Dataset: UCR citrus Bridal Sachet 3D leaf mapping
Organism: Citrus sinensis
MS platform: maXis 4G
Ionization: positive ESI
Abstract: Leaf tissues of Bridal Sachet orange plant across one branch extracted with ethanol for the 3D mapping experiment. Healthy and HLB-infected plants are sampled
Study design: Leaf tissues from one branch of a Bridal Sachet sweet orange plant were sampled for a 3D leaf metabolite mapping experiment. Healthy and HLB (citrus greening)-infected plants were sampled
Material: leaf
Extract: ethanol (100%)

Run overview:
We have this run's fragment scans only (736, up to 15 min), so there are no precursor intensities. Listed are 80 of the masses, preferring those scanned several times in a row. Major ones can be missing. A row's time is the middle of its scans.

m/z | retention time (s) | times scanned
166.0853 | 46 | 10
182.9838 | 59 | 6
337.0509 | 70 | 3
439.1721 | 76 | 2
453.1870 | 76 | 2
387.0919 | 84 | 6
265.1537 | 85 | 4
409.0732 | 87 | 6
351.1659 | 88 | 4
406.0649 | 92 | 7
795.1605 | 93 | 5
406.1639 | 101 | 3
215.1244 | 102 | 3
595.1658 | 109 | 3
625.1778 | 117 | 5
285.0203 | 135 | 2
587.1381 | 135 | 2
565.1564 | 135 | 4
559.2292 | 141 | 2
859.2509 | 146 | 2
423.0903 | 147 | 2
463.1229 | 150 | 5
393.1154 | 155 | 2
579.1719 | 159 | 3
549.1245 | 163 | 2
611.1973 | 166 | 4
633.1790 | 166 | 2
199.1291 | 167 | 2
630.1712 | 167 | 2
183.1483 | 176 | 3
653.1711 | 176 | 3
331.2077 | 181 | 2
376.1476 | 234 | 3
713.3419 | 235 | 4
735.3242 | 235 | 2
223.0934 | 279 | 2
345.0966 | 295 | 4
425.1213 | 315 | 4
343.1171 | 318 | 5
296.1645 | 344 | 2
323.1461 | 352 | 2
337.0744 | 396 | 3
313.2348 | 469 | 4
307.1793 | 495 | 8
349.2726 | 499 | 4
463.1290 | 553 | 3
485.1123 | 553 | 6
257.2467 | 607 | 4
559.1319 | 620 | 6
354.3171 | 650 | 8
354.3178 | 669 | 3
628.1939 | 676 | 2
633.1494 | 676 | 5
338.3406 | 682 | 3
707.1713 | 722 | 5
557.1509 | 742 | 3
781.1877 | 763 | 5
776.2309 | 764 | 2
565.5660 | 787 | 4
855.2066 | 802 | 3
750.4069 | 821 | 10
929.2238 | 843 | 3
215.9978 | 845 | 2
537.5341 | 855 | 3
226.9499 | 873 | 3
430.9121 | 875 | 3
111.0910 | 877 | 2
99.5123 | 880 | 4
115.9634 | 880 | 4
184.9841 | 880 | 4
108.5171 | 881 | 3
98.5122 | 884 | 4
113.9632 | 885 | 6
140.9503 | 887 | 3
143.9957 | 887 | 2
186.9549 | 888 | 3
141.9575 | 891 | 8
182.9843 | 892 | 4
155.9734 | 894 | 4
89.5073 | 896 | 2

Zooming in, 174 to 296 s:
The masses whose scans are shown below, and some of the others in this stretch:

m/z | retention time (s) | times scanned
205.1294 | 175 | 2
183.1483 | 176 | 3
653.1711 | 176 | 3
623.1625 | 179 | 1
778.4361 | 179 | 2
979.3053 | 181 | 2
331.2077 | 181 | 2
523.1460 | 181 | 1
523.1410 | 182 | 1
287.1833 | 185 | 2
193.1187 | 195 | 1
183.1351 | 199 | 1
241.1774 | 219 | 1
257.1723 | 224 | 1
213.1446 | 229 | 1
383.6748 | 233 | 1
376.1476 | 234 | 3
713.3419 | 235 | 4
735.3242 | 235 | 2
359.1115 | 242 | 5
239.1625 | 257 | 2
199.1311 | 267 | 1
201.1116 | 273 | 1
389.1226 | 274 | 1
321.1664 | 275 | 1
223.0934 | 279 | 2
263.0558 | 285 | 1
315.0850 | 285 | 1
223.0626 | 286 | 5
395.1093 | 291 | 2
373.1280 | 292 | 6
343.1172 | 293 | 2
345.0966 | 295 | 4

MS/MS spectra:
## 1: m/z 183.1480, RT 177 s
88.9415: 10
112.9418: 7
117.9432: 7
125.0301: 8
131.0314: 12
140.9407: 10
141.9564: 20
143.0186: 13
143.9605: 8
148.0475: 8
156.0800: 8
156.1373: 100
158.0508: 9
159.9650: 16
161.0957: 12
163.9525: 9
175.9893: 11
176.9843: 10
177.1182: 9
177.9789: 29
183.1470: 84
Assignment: Ion formula C10H19N2O+; adduct and structure open. A better scan would help confirm this.

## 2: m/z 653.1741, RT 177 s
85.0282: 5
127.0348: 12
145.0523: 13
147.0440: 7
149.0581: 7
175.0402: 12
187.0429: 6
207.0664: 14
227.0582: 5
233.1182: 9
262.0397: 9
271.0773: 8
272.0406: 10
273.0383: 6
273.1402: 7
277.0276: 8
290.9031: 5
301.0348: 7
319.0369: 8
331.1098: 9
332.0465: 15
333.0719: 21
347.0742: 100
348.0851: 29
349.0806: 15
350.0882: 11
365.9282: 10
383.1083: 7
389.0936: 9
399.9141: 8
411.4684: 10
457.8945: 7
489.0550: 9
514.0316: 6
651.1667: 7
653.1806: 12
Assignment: C29H33O17+; most likely C29H32O17 as [M+H]+. No structure assigned. A better scan would help confirm this.
Peak assignments:
- 85.0282: C4H5O2+
- 147.0440: C9H7O2+
- 149.0581: C9H9O2+
- 187.0429: C4H11O8+
- 207.0664: C11H11O4+
- 233.1182: C14H17O3+
- 273.0383: C14H9O6+
- 301.0348: C15H9O7+
- 331.1098: C25H15O+
- 333.0719: C20H13O5+
- 347.0742: C17H15O8+
- 383.1083: C21H19O7+
- 389.0936: C12H21O14+

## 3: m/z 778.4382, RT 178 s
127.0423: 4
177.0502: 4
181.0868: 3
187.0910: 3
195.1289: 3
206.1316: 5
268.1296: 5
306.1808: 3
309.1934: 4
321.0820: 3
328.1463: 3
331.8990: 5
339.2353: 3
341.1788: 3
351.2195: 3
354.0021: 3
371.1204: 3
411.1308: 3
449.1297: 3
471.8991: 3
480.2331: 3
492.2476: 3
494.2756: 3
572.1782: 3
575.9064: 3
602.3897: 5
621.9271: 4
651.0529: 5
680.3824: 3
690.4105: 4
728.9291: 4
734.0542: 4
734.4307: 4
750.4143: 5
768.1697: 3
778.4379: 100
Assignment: Tentative composition C32H69NNaO18+. This ion alone may not settle the call.

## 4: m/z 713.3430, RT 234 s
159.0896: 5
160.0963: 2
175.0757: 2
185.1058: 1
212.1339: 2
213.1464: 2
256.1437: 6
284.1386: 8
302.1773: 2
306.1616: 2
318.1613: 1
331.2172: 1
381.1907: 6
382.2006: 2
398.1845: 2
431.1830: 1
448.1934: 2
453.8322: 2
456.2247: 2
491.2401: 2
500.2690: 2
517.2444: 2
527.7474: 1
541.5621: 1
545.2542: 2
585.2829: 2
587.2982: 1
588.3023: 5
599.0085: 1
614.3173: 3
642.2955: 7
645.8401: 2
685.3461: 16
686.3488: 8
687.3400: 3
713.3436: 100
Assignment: C37H45N8O7+; most likely C37H44N8O7 as [M+H]+. No structure assigned. A better scan would help confirm this.
Peak assignments:
- 159.0896: C10H11N2+
- 160.0963: C7H14NO3+
- 175.0757: C11H11O2+
- 185.1058: C12H13N2+
- 212.1339: C5H18N5O4+
- 256.1437: C15H18N3O+
- 284.1386: C16H18N3O2+
- 302.1773: C7H24N7O6+
- 306.1616: C19H20N3O+
- 318.1613: C20H20N3O+
- 685.3461: C36H45N8O6+
- 713.3436: precursor
Structure candidates for C37H44N8O7 [M+H]+, most likely first:
- CC1NC(=O)CNC(=O)CNC(=O)C(Cc2ccccc2)NC(=O)C(Cc2c[nH]c3ccccc23)NC(=O)C2CCCN2C(=O)C2CCCN2C1=O (in silico), p=0.19
- other, p=0.81

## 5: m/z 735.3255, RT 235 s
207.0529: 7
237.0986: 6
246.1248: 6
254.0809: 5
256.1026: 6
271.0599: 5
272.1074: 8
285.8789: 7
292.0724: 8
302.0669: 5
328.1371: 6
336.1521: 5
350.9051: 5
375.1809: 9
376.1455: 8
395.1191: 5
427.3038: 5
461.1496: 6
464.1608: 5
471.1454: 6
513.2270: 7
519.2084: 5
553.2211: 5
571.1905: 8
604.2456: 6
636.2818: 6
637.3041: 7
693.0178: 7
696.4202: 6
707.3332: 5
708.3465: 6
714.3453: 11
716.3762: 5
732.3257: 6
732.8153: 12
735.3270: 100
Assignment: Elutes with scan 4, and together they fit one molecule, C37H44N8O7, as [M+H]+ there and [M+Na]+ here. That would make the ion C37H44N8NaO7+.

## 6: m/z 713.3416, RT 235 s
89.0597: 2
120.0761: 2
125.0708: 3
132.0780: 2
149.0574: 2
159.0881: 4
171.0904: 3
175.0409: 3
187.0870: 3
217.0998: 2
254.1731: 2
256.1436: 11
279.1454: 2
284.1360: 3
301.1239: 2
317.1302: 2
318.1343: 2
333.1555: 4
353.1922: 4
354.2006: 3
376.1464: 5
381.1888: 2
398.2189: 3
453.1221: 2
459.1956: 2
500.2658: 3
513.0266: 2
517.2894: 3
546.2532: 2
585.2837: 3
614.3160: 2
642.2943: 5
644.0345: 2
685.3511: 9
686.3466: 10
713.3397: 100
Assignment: C37H45N8O7+; most likely C37H44N8O7 as [M+H]+. No structure assigned. A better scan would help confirm this.
Peak assignments:
- 120.0761: C3H10N3O2+
- 125.0708: C6H9N2O+
- 159.0881: C5H11N4O2+
- 171.0904: C11H11N2+
- 187.0870: C11H11N2O+
- 256.1436: C15H18N3O+
- 453.1221: C19H17N8O6+
- 642.2943: C35H40N5O7+
- 713.3397: precursor
Structure candidates for C37H44N8O7 [M+H]+, most likely first:
- CC1NC(=O)CNC(=O)CNC(=O)C(Cc2ccccc2)NC(=O)C(Cc2c[nH]c3ccccc23)NC(=O)C2CCCN2C(=O)C2CCCN2C1=O (in silico), p=0.19
- other, p=0.81

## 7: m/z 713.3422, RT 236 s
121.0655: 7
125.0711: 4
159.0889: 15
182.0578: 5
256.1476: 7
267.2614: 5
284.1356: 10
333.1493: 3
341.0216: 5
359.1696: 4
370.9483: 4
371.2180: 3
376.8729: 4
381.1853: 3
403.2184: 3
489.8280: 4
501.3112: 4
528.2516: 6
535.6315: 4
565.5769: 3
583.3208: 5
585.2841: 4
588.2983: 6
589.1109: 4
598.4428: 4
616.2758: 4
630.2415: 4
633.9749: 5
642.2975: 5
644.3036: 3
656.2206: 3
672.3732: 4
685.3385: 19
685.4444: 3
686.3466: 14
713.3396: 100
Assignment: C37H45N8O7+; most likely C37H44N8O7 as [M+H]+. No structure assigned. A better scan would help confirm this.
Peak assignments:
- 121.0655: C8H9O+
- 125.0711: C6H9N2O+
- 616.2758: C33H38N5O7+
- 642.2975: C34H40N7O6+
- 644.3036: C35H42N5O7+
- 685.3385: C36H45N8O6+
- 713.3396: precursor
Structure candidates for C37H44N8O7 [M+H]+, most likely first:
- CC1NC(=O)CNC(=O)CNC(=O)C(Cc2ccccc2)NC(=O)C(Cc2c[nH]c3ccccc23)NC(=O)C2CCCN2C(=O)C2CCCN2C1=O (in silico), p=0.19
- other, p=0.81

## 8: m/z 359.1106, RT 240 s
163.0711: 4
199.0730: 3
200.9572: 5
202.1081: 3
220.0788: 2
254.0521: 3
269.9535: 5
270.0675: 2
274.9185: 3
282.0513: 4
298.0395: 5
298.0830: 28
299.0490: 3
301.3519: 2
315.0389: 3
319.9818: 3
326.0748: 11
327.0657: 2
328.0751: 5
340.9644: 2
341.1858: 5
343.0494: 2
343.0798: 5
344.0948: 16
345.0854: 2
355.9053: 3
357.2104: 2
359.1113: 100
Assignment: C19H19O7+; most likely C19H18O7 as [M+H]+. No structure assigned.

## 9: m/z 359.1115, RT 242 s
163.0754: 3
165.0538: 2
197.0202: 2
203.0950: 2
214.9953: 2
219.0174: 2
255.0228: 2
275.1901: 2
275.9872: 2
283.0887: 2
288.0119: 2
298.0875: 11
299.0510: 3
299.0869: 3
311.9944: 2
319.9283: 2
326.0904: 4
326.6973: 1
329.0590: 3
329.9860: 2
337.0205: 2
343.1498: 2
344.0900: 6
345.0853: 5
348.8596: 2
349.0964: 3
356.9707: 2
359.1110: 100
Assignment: Tentative composition C19H19O7+.

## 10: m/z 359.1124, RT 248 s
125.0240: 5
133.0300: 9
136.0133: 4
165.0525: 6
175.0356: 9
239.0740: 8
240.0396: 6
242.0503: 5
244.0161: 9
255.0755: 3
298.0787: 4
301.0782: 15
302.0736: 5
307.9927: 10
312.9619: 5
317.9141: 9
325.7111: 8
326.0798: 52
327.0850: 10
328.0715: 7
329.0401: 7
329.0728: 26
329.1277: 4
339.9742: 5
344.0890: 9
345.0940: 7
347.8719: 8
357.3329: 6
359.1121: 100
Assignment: Tentative composition C19H19O7+.

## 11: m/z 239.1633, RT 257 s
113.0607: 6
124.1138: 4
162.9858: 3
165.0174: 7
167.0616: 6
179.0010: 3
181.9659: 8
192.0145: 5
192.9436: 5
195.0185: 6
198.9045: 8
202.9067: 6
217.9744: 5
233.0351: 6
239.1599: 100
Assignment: Ion formula C12H24NaO3+; adduct and structure open. This ion alone may not settle the call.

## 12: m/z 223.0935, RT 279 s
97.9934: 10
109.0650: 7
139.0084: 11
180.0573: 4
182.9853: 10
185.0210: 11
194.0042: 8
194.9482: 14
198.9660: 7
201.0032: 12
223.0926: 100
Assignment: Tentative composition C10H16NaO4+. This ion alone may not settle the call.

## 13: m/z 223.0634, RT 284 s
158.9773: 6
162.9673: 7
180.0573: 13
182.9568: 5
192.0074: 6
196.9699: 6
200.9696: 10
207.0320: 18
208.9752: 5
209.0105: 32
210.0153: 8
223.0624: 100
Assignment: Likely siloxane background ion. A better scan would help confirm this.

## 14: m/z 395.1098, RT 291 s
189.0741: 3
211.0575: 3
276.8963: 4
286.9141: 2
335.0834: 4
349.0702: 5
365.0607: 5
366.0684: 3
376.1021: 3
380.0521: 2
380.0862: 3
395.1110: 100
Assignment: Tentative composition C20H20NaO7+.
Peak assignments:
- 349.0702: C18H14NaO6+
- 365.0607: C18H14NaO7+
- 395.1110: precursor
Structure candidates for C20H20O7 [M+Na]+, most likely first:
- Quercetin Pentamethyl Ether, COc1cc(OC)c2c(=O)c(OC)c(-c3ccc(OC)c(OC)c3)oc2c1, p=0.06
- Tangeritin, COc1ccc(-c2cc(=O)c3c(OC)c(OC)c(OC)c(OC)c3o2)cc1, p=0.03
- COc1ccc(-c2oc3cc(CO)cc(OC)c3c(=O)c2OC)cc1OC, p=0.03
- other, p=0.88

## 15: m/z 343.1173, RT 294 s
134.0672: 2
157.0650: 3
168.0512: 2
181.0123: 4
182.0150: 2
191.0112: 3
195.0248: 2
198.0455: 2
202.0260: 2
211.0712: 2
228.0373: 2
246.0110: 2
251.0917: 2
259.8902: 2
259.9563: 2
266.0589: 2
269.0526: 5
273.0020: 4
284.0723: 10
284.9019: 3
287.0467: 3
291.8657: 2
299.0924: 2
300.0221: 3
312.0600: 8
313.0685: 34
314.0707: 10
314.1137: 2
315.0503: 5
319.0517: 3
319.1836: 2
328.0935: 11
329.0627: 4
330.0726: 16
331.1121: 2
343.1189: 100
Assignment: C19H19O6+; most likely C19H18O6 as [M+H]+. No structure assigned.

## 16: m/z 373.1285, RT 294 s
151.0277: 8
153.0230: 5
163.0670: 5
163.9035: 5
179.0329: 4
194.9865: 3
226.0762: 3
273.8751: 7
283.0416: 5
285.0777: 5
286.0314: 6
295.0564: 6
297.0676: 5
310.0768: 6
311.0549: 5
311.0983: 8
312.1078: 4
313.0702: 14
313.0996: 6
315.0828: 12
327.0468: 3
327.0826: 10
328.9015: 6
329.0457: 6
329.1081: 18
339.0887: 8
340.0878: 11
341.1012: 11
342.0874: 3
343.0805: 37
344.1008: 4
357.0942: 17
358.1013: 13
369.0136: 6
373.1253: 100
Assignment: C20H21O7+; most likely C20H20O7 as [M+H]+. No structure assigned.

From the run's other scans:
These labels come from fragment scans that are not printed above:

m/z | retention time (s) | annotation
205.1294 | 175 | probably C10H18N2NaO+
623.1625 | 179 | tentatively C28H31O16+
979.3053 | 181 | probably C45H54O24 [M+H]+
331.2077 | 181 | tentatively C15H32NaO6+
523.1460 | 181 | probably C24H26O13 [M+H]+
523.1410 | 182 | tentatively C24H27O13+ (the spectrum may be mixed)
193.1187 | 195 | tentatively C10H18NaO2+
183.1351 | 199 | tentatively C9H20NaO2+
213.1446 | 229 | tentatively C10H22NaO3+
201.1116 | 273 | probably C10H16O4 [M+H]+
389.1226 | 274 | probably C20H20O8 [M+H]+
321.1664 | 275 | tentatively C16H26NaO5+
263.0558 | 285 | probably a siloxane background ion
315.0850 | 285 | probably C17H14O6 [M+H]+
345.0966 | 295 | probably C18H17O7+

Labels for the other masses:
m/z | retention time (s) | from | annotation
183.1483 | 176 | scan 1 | probably C10H19N2O+
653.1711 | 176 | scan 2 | probably C29H32O17 [M+H]+
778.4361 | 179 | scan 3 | tentatively C32H69NNaO18+
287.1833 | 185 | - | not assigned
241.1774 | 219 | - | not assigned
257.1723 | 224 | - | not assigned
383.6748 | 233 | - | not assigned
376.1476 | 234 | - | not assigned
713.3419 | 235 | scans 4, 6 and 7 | probably C37H44N8O7 [M+H]+
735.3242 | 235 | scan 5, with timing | probably [M+Na]+ of the molecule that gives 713.3419 (C37H44N8O7)
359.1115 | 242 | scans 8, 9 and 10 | probably C19H18O7 [M+H]+
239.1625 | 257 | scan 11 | probably C12H24NaO3+
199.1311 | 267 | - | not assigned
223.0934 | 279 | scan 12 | tentatively C10H16NaO4+
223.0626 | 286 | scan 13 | probably a siloxane background ion
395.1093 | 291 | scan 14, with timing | probably [M+Na]+ of the molecule that gives 373.1280 (C20H20O7)
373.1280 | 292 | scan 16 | probably C20H20O7 [M+H]+
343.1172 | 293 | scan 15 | probably C19H18O6 [M+H]+

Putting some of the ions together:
- At 235 s, 2 masses probably come from one molecule, C37H44N8O7: 713.3419 [M+H]+ and 735.3242 [M+Na]+.
- At 292 s, 2 masses probably come from one molecule, C20H20O7: 373.1280 [M+H]+ and 395.1093 [M+Na]+.